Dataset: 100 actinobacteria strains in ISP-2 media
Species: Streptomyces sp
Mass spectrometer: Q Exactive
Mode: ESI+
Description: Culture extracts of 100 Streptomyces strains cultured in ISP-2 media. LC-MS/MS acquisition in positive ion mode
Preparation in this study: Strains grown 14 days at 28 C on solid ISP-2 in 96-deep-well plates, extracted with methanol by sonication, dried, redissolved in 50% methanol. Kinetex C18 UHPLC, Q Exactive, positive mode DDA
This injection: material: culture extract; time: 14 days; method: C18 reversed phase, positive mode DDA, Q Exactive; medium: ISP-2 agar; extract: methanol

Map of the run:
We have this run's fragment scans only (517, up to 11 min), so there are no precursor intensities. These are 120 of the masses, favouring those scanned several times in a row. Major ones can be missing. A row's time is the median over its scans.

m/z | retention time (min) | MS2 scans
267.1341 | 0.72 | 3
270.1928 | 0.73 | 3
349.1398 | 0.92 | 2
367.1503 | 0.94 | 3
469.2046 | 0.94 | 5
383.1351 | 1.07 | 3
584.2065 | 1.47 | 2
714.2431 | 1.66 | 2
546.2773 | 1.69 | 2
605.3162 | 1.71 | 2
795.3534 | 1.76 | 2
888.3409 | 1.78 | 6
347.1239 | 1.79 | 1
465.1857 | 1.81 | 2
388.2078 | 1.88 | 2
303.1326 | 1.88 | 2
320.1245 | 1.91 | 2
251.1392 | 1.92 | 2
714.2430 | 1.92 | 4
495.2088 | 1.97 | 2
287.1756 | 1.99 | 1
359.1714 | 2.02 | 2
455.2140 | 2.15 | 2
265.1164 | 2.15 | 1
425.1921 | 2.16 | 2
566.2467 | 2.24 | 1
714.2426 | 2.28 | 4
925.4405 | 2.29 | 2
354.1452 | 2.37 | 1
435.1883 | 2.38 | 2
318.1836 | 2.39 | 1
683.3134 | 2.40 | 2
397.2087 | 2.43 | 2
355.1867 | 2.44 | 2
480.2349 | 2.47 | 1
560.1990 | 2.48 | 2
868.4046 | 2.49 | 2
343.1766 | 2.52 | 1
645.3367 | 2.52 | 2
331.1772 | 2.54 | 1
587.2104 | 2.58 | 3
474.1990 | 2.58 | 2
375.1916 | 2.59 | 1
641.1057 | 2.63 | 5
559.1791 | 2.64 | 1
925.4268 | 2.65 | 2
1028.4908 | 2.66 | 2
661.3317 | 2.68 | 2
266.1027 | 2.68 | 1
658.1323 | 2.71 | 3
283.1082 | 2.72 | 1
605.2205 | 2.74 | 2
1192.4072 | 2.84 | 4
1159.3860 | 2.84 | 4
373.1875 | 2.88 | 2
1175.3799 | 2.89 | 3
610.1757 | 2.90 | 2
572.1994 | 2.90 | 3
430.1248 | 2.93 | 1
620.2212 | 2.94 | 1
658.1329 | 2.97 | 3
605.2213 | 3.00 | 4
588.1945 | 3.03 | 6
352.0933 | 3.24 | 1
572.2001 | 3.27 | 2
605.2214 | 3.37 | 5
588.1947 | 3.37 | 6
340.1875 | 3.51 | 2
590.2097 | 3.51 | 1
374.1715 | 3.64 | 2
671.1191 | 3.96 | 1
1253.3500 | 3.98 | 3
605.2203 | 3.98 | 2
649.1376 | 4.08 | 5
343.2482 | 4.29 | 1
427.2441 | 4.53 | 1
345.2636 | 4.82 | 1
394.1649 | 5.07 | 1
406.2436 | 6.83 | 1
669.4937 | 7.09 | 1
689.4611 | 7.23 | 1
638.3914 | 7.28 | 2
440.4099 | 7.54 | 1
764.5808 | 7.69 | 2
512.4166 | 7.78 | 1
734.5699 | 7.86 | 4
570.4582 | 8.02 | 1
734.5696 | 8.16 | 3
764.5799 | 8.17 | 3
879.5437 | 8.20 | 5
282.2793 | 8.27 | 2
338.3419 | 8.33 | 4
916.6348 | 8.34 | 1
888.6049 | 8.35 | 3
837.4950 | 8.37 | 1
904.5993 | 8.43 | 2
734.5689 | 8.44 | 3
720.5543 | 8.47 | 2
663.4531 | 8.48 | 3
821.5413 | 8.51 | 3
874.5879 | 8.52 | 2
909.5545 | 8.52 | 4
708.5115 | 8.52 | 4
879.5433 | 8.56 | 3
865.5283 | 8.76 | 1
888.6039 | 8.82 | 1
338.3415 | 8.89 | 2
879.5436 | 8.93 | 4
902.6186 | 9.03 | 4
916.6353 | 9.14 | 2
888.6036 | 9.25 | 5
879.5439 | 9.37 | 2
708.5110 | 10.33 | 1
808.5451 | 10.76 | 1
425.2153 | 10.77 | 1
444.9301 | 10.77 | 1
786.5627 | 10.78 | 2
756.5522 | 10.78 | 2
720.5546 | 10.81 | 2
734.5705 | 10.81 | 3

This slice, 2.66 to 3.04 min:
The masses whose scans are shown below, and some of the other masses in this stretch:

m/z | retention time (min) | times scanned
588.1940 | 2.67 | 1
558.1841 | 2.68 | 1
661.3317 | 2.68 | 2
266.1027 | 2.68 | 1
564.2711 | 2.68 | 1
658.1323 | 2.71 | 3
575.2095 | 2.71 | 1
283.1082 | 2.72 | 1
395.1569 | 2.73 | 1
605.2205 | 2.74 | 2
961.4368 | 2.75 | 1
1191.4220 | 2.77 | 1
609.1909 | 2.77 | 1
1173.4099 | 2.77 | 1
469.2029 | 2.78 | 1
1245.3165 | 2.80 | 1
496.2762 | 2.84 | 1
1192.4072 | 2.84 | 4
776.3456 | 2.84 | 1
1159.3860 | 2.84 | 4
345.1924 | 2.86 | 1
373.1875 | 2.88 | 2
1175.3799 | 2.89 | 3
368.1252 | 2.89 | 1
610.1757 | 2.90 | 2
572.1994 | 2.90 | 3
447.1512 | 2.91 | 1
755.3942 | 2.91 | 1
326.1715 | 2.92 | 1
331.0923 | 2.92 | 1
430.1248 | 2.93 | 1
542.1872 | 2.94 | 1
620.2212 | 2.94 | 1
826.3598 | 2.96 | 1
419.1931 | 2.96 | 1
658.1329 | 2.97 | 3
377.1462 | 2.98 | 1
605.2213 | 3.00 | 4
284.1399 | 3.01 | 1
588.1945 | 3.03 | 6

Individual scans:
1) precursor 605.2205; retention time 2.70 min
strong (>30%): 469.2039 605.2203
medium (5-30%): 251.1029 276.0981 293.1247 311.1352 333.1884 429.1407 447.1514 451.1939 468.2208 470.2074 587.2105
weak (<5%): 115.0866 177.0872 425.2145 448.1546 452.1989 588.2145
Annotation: Putatively Mirubactin (C26H32N6O11, [M+H]+): N=C(N)NCCCC(NC(=O)c1cccc(O)c1O)C(=O)NC(CCCN(C=O)OC(=O)c1cccc(O)c1O)C(=O)O.
Assigned peaks:
605.2203 = precursor
469.2039 = C19H29N6O8+
447.1514 = C20H23N4O8+
333.1884 = C12H25N6O5+
276.0981 = C13H14N3O4+
177.0872 = C6H13N2O4+
115.0866 = C5H11N2O+

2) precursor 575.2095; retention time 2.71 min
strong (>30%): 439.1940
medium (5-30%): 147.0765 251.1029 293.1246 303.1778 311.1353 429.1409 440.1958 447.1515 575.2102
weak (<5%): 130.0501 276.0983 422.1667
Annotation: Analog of Mirubactin (N=C(N)NCCCC(NC(=O)c1cccc(O)c1O)C(=O)NC(CCCN(C=O)OC(=O)c1cccc(O)c1O)C(=O)O); mass difference -30.0106, -CH2O. Formula C25H30N6O10, [M+H]+. The formula is firmer than the structure.
Assigned peaks:
575.2102 = precursor
447.1515 = C20H23N4O8+
429.1409 = C20H21N4O7+
303.1778 = C11H23N6O4+
276.0983 = C13H14N3O4+
147.0765 = C5H11N2O3+

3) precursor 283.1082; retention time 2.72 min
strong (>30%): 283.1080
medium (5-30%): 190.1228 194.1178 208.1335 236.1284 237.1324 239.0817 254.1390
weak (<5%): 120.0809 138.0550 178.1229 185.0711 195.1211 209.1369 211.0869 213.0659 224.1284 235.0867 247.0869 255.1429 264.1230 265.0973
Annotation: Likely formula C16H14N2O3 ([M+H]+, ion C16H15N2O3+).

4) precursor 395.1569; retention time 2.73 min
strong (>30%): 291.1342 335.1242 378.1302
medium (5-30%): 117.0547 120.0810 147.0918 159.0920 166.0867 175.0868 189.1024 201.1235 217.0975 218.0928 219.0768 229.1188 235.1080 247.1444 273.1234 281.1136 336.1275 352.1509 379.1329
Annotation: Likely formula C17H22N4O7 ([M+H]+, ion C17H23N4O7+). Estimated probability 0.92.
Structure candidates for C17H22N4O7 [M+H]+, most likely first:
Cc1cc2nc(C(=O)NC(N)=O)c(=O)n(CC(O)C(O)C(O)CO)c2cc1C (in silico) (0.11)
none of these (0.89)
Assigned peaks:
378.1302 = C17H20N3O7+ loss of NH3
352.1509 = C16H22N3O6+ loss of HNCO
335.1242 = C16H19N2O6+ loss of CH4N2O
291.1342 = C15H19N2O4+
281.1136 = C13H17N2O5+
273.1234 = C15H17N2O3+
247.1444 = C14H19N2O2+
235.1080 = C12H15N2O3+
229.1188 = C10H17N2O4+
219.0768 = C11H11N2O3+
218.0928 = C11H12N3O2+
217.0975 = C12H13N2O2+
201.1235 = C9H17N2O3+
189.1024 = C11H13N2O+
175.0868 = C10H11N2O+
166.0867 = C9H12NO2+
159.0920 = C10H11N2+
147.0918 = C9H11N2+
120.0810 = C8H10N+
117.0547 = C5H9O3+

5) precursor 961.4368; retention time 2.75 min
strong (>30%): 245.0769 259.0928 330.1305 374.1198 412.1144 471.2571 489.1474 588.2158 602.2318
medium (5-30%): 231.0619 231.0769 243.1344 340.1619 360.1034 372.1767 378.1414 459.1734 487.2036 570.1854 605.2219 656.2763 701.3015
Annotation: Tentative composition C40H65N8O19+. Estimated probability 0.61.
Assigned peaks:
231.0769 = C12H11N2O3+

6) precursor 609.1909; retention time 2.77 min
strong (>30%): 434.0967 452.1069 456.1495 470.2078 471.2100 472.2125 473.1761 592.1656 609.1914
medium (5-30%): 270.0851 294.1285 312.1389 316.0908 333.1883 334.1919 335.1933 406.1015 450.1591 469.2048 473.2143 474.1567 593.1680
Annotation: Tentative composition C26H30N6NaO10+. This ion alone may not settle the call. Estimated probability 0.51.
Assigned peaks:
609.1914 = precursor
592.1656 = C26H27N5NaO10+ loss of NH3
450.1591 = C17H25N5NaO8+
334.1919 = C21H24N3O+
316.0908 = C13H15N3NaO5+
270.0851 = C12H13N3NaO3+

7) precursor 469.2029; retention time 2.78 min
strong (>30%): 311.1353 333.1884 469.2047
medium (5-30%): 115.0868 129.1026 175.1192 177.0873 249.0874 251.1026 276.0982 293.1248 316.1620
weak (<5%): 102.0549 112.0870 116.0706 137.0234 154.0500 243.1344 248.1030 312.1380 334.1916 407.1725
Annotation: Likely formula C19H28N6O8 ([M+H]+, ion C19H29N6O8+). Estimated probability 0.97.
Structure candidates for C19H28N6O8 [M+H]+, most likely first:
N=C(N)NCCCC(NC(=O)c1cccc(O)c1O)C(=O)NC(CCCN(O)C=O)C(=O)O (in silico) (0.16)
none of these (0.84)
Assigned peaks:
469.2047 = precursor
333.1884 = C12H25N6O5+
316.1620 = C12H22N5O5+
311.1353 = C13H19N4O5+
293.1248 = C13H17N4O4+
276.0982 = C13H14N3O4+
248.1030 = C12H14N3O3+
177.0873 = C6H13N2O4+
175.1192 = C6H15N4O2+
154.0500 = C7H8NO3+
137.0234 = C7H5O3+
129.1026 = C6H13N2O+
116.0706 = C5H10NO2+
115.0868 = C5H11N2O+
112.0870 = C5H10N3+
102.0549 = C4H8NO2+

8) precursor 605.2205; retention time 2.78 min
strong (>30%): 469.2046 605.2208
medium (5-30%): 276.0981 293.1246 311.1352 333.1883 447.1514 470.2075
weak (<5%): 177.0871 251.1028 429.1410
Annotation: C26H32N6O11, seen as [M+H]+. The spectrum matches Mirubactin, N=C(N)NCCCC(NC(=O)c1cccc(O)c1O)C(=O)NC(CCCN(C=O)OC(=O)c1cccc(O)c1O)C(=O)O (MSI level 2).
Assigned peaks:
605.2208 = precursor
447.1514 = C20H23N4O8+
333.1883 = C12H25N6O5+
276.0981 = C13H14N3O4+
177.0871 = C6H13N2O4+

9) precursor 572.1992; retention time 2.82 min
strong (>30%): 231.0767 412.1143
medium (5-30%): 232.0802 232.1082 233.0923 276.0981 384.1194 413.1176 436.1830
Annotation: Tentative composition C26H30N5O10+. This ion alone may not settle the call. Estimated probability 0.78.
Assigned peaks:
436.1830 = C19H26N5O7+
412.1143 = C20H18N3O7+
384.1194 = C19H18N3O6+
276.0981 = C13H14N3O4+
233.0923 = C12H13N2O3+
232.1082 = C12H14N3O2+
231.0767 = C12H11N2O3+

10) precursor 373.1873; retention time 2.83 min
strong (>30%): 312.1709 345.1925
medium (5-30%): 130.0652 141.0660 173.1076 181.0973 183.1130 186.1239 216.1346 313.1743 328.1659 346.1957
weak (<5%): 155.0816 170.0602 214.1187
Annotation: Likely formula C19H24N4O4 ([M+H]+, ion C19H25N4O4+). Estimated probability 0.94. Likely class: Carboxylic acids and derivatives.
Assigned peaks:
345.1925 = C18H25N4O3+ loss of CO
328.1659 = C18H22N3O3+ loss of CH3NO
312.1709 = C18H22N3O2+ loss of CH3NO2
216.1346 = C9H18N3O3+
214.1187 = C9H16N3O3+
186.1239 = C8H16N3O2+
183.1130 = C9H15N2O2+
181.0973 = C9H13N2O2+
173.1076 = C11H13N2+
155.0816 = C7H11N2O2+
141.0660 = C6H9N2O2+
130.0652 = C9H8N+

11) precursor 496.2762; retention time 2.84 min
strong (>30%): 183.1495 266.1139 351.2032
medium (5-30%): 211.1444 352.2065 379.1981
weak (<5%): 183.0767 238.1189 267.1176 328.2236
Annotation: Likely formula C23H37N5O7 ([M+H]+, ion C23H38N5O7+). Estimated probability 0.99. Likely class: Polypeptides.
Structure candidates for C23H37N5O7 [M+H]+, most likely first:
CCC(C)C(NC(=O)C1CCCN1C(=O)CNC(=O)C1CCC(=O)N1)C(=O)NC(C(=O)O)C(C)C (in silico) (0.15)
CC(C)CC(NC(=O)C1CCCN1C(=O)CNC(=O)C1CCC(=O)N1)C(=O)NC(C(=O)O)C(C)C (in silico) (0.04)
none of these (0.81)
Assigned peaks:
379.1981 = C18H27N4O5+
351.2032 = C17H27N4O4+
266.1139 = C12H16N3O4+
238.1189 = C11H16N3O3+
211.1444 = C11H19N2O2+
183.1495 = C10H19N2O+

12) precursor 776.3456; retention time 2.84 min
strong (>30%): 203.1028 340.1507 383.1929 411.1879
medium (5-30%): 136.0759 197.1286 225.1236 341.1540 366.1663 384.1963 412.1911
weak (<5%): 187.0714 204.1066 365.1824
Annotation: Likely formula C35H49N7O13 ([M+H]+, ion C35H50N7O13+). Estimated probability 0.96. Likely class: Polypeptides.
Structure candidates for C35H49N7O13 [M+H]+, most likely first:
CC(C)CC(NC(=O)C1CCC(=O)N1)C(=O)NC(CC(=O)O)C(=O)NC(C)C(=O)NC(Cc1ccc(O)cc1)C(=O)N1CCCC1C(=O)NC(CO)C(=O)O (in silico) (0.10)
none of these (0.90)
Assigned peaks:
225.1236 = C11H17N2O3+
203.1028 = C8H15N2O4+
197.1286 = C10H17N2O2+
136.0759 = C8H10NO+

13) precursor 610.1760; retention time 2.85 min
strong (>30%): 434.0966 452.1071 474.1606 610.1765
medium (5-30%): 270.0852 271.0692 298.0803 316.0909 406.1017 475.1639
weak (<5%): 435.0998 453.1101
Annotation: The ion is C26H29N5NaO11+. This ion alone may not settle the call. Estimated probability 0.95.
Assigned peaks:
610.1765 = precursor
316.0909 = C13H15N3NaO5+
298.0803 = C13H13N3NaO4+
271.0692 = C12H12N2NaO4+
270.0852 = C12H13N3NaO3+

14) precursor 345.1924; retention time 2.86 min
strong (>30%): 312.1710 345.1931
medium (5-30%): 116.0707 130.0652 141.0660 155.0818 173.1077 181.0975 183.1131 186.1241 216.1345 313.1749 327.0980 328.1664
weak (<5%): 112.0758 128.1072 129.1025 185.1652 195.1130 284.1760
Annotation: Precursor ion composition C18H25N4O3+; no structure assigned.
Assigned peaks:
345.1931 = precursor
328.1664 = C18H22N3O3+ loss of NH3
216.1345 = C9H18N3O3+
195.1130 = C10H15N2O2+
186.1241 = C8H16N3O2+
183.1131 = C9H15N2O2+
181.0975 = C9H13N2O2+
173.1077 = C11H13N2+
155.0818 = C7H11N2O2+
141.0660 = C6H9N2O2+
130.0652 = C9H8N+
116.0707 = C5H10NO2+

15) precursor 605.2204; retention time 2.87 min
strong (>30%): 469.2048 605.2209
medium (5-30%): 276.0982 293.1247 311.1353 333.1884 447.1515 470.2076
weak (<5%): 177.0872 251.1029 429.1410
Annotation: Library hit: Mirubactin; C26H32N6O11; [M+H]+; N=C(N)NCCCC(NC(=O)c1cccc(O)c1O)C(=O)NC(CCCN(C=O)OC(=O)c1cccc(O)c1O)C(=O)O.
Assigned peaks:
605.2209 = precursor
447.1515 = C20H23N4O8+
333.1884 = C12H25N6O5+
276.0982 = C13H14N3O4+
177.0872 = C6H13N2O4+

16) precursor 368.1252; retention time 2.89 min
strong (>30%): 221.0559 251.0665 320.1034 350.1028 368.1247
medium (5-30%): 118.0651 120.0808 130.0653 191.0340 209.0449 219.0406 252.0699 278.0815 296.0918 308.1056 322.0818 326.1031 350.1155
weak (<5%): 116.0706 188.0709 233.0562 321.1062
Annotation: Tentative composition C19H18N3O5+. Estimated probability 0.58.
Assigned peaks:
368.1247 = precursor
350.1155 = C19H16N3O4+ loss of H2O
326.1031 = C18H16NO5+ loss of CH2N2
322.0818 = C17H12N3O4+ loss of C2H6O
320.1034 = C18H14N3O3+ loss of CH4O2
296.0918 = C17H14NO4+ loss of C2H4N2O
278.0815 = C17H12NO3+ loss of C2H6N2O2
251.0665 = C11H11N2O5+
233.0562 = C11H9N2O4+
221.0559 = C10H9N2O4+
219.0406 = C10H7N2O4+
209.0449 = C10H9O5+
191.0340 = C10H7O4+
188.0709 = C11H10NO2+
130.0653 = C9H8N+
120.0808 = C8H10N+
118.0651 = C8H8N+
116.0706 = C5H10NO2+

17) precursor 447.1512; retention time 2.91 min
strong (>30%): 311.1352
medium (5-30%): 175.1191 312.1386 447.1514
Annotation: Tentative composition C23H24N2NaO6+. This ion alone may not settle the call. Estimated probability 0.76.
Assigned peaks:
447.1514 = precursor
311.1352 = C16H20N2NaO3+

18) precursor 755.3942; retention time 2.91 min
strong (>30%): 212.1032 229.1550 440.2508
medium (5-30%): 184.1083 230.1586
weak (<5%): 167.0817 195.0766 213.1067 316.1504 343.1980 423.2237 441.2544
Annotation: Likely formula C33H54N8O12 ([M+H]+, ion C33H55N8O12+). Estimated probability 0.94.
Assigned peaks:
229.1550 = C11H21N2O3+
212.1032 = C9H14N3O3+
184.1083 = C8H14N3O2+

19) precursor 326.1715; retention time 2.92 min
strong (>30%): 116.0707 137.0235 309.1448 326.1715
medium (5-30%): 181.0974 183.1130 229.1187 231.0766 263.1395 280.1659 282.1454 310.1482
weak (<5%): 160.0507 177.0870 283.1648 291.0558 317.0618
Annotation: Likely formula C15H23N3O5 ([M+H]+, ion C15H24N3O5+). Estimated probability 0.73.
Assigned peaks:
326.1715 = precursor
309.1448 = C15H21N2O5+ loss of NH3
282.1454 = C13H20N3O4+ loss of C2H4O
280.1659 = C14H22N3O3+ loss of CH2O2
263.1395 = C14H19N2O3+ loss of CH5NO2
231.0766 = C12H11N2O3+
229.1187 = C10H17N2O4+ loss of C5H7NO
183.1130 = C9H15N2O2+
181.0974 = C9H13N2O2+
137.0235 = C7H5O3+
116.0707 = C5H10NO2+

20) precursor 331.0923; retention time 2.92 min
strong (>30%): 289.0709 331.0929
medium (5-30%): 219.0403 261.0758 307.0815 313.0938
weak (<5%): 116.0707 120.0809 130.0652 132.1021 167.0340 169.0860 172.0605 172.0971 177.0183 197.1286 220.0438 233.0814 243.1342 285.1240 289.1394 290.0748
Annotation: Fragments with one fitting formula: 172.0971 C8H14NO3+, 132.1021 C6H14NO2+.

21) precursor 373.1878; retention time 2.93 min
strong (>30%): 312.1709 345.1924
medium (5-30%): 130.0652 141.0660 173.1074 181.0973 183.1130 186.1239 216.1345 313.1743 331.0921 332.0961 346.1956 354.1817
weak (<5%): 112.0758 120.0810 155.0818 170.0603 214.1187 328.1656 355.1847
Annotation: Likely formula C19H24N4O4 ([M+H]+, ion C19H25N4O4+). Estimated probability 0.94.
Assigned peaks:
345.1924 = C18H25N4O3+ loss of CO
328.1656 = C18H22N3O3+ loss of CH3NO
312.1709 = C18H22N3O2+ loss of CH3NO2
216.1345 = C9H18N3O3+
214.1187 = C9H16N3O3+
186.1239 = C8H16N3O2+
183.1130 = C9H15N2O2+
181.0973 = C9H13N2O2+
173.1074 = C11H13N2+
141.0660 = C6H9N2O2+
130.0652 = C9H8N+
112.0758 = C6H10NO+

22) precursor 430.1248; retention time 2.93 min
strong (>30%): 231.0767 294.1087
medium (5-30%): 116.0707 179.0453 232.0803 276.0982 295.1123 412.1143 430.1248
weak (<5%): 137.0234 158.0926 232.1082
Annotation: Formula candidates: C20H20N3O8+, score 0.79; C21H24N3O3S2+, score 0.14. If right, neutral C20H19N3O8, [M+H]+. Under C20H20N3O8+: peaks explained: 412.1143 C20H18N3O7+, 294.1087 C13H16N3O5+, 276.0982 C13H14N3O4+, 232.1082 C12H14N3O2+, 231.0767 C12H11N2O3+, 179.0453 C8H7N2O3+, 137.0234 C7H5O3+, 116.0707 C5H10NO2+.

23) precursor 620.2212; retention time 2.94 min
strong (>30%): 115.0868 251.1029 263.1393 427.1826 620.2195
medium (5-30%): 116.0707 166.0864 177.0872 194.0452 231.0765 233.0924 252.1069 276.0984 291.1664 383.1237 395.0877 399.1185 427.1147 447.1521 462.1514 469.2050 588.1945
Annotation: Fragments with one fitting formula: 116.0707 C5H10NO2+, 115.0868 C5H11N2O+.

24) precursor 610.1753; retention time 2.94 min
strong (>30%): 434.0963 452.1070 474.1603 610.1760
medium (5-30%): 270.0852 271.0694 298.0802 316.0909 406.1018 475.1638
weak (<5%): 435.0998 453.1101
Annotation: The ion is C26H29N5NaO11+. This ion alone may not settle the call. Estimated probability 0.95.
Assigned peaks:
610.1760 = precursor
316.0909 = C13H15N3NaO5+
298.0802 = C13H13N3NaO4+
271.0694 = C12H12N2NaO4+
270.0852 = C12H13N3NaO3+

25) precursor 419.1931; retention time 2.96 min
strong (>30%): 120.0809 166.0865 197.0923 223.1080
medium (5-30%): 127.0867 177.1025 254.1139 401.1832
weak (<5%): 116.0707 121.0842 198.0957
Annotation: Likely formula C20H26N4O6 ([M+H]+, ion C20H27N4O6+). Estimated probability 0.96.
Assigned peaks:
401.1832 = C20H25N4O5+ loss of H2O
254.1139 = C11H16N3O4+
223.1080 = C11H15N2O3+
197.0923 = C9H13N2O3+
177.1025 = C10H13N2O+
166.0865 = C9H12NO2+
127.0867 = C6H11N2O+
120.0809 = C8H10N+
116.0707 = C5H10NO2+

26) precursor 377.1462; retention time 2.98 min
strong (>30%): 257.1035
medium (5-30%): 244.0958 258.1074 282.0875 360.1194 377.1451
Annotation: [M+H]+ of C17H20N4O6, probably Riboflavin, Cc1cc2nc3c(=O)[nH]c(=O)nc-3n(CC(O)C(O)C(O)CO)c2cc1C. Estimated probability 0.81. Likely class: Pteridines and derivatives.
Structure candidates for C17H20N4O6 [M+H]+, most likely first:
Riboflavin, Cc1cc2nc3c(=O)[nH]c(=O)nc-3n(CC(O)C(O)C(O)CO)c2cc1C (0.81)
none of these (0.19)
Assigned peaks:
377.1451 = precursor
360.1194 = C17H18N3O6+ loss of NH3
282.0875 = C15H12N3O3+
257.1035 = C13H13N4O2+ (piece *Cn1c2nc(=O)[nH]c(=O)c-2nc2cc(C)c(C)cc21)

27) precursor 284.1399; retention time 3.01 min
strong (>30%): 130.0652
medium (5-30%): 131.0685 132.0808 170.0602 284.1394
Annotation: [M+H]+, C16H17N3O2, O=C1NC(Cc2c[nH]c3ccccc23)C(=O)N2CCCC12, cyclo(L-Trp-L-Pro) [level 2].
Assigned peaks:
284.1394 = precursor
170.0602 = C11H8NO+
132.0808 = C9H10N+ (piece *Cc1c[nH]c2ccccc12)
130.0652 = C9H8N+ indolylmethyl (quinolinium)

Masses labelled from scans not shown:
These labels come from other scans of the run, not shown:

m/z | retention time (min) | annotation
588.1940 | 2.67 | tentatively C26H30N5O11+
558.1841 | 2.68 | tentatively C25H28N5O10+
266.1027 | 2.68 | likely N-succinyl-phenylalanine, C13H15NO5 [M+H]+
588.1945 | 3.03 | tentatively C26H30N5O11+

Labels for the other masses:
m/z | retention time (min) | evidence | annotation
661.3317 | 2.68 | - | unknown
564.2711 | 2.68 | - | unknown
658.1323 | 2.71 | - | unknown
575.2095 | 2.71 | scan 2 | probably C25H30N6O10 [M+H]+
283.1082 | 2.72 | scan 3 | probably C16H14N2O3 [M+H]+
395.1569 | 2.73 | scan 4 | probably C17H22N4O7 [M+H]+
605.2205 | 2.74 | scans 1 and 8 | putatively Mirubactin, C26H32N6O11 [M+H]+
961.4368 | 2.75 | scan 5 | tentatively C40H65N8O19+
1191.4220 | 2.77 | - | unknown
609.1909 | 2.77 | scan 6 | tentatively C26H30N6NaO10+
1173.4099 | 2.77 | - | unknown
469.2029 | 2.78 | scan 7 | probably C19H28N6O8 [M+H]+
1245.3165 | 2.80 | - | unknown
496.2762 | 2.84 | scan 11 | probably C23H37N5O7 [M+H]+
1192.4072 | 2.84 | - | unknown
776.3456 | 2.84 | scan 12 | probably C35H49N7O13 [M+H]+
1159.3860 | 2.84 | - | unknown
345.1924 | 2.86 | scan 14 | C18H25N4O3+
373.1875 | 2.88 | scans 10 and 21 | probably C19H24N4O4 [M+H]+
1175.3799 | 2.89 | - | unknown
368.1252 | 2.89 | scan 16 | tentatively C19H18N3O5+
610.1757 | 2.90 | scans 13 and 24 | probably C26H29N5NaO11+
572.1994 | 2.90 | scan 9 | tentatively C26H30N5O10+
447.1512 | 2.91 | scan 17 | tentatively C23H24N2NaO6+
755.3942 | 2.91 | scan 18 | probably C33H54N8O12 [M+H]+
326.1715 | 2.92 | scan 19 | probably C15H23N3O5 [M+H]+
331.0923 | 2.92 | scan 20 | unknown
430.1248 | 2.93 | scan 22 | unknown
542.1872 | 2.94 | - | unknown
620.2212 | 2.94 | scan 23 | unknown
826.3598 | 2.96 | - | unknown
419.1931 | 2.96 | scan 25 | probably C20H26N4O6 [M+H]+
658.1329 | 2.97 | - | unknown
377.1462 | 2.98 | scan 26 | likely Riboflavin, C17H20N4O6 [M+H]+
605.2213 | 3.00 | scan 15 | putatively Mirubactin, C26H32N6O11 [M+H]+
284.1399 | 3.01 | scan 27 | putatively cyclo(L-Trp-L-Pro), C16H17N3O2 [M+H]+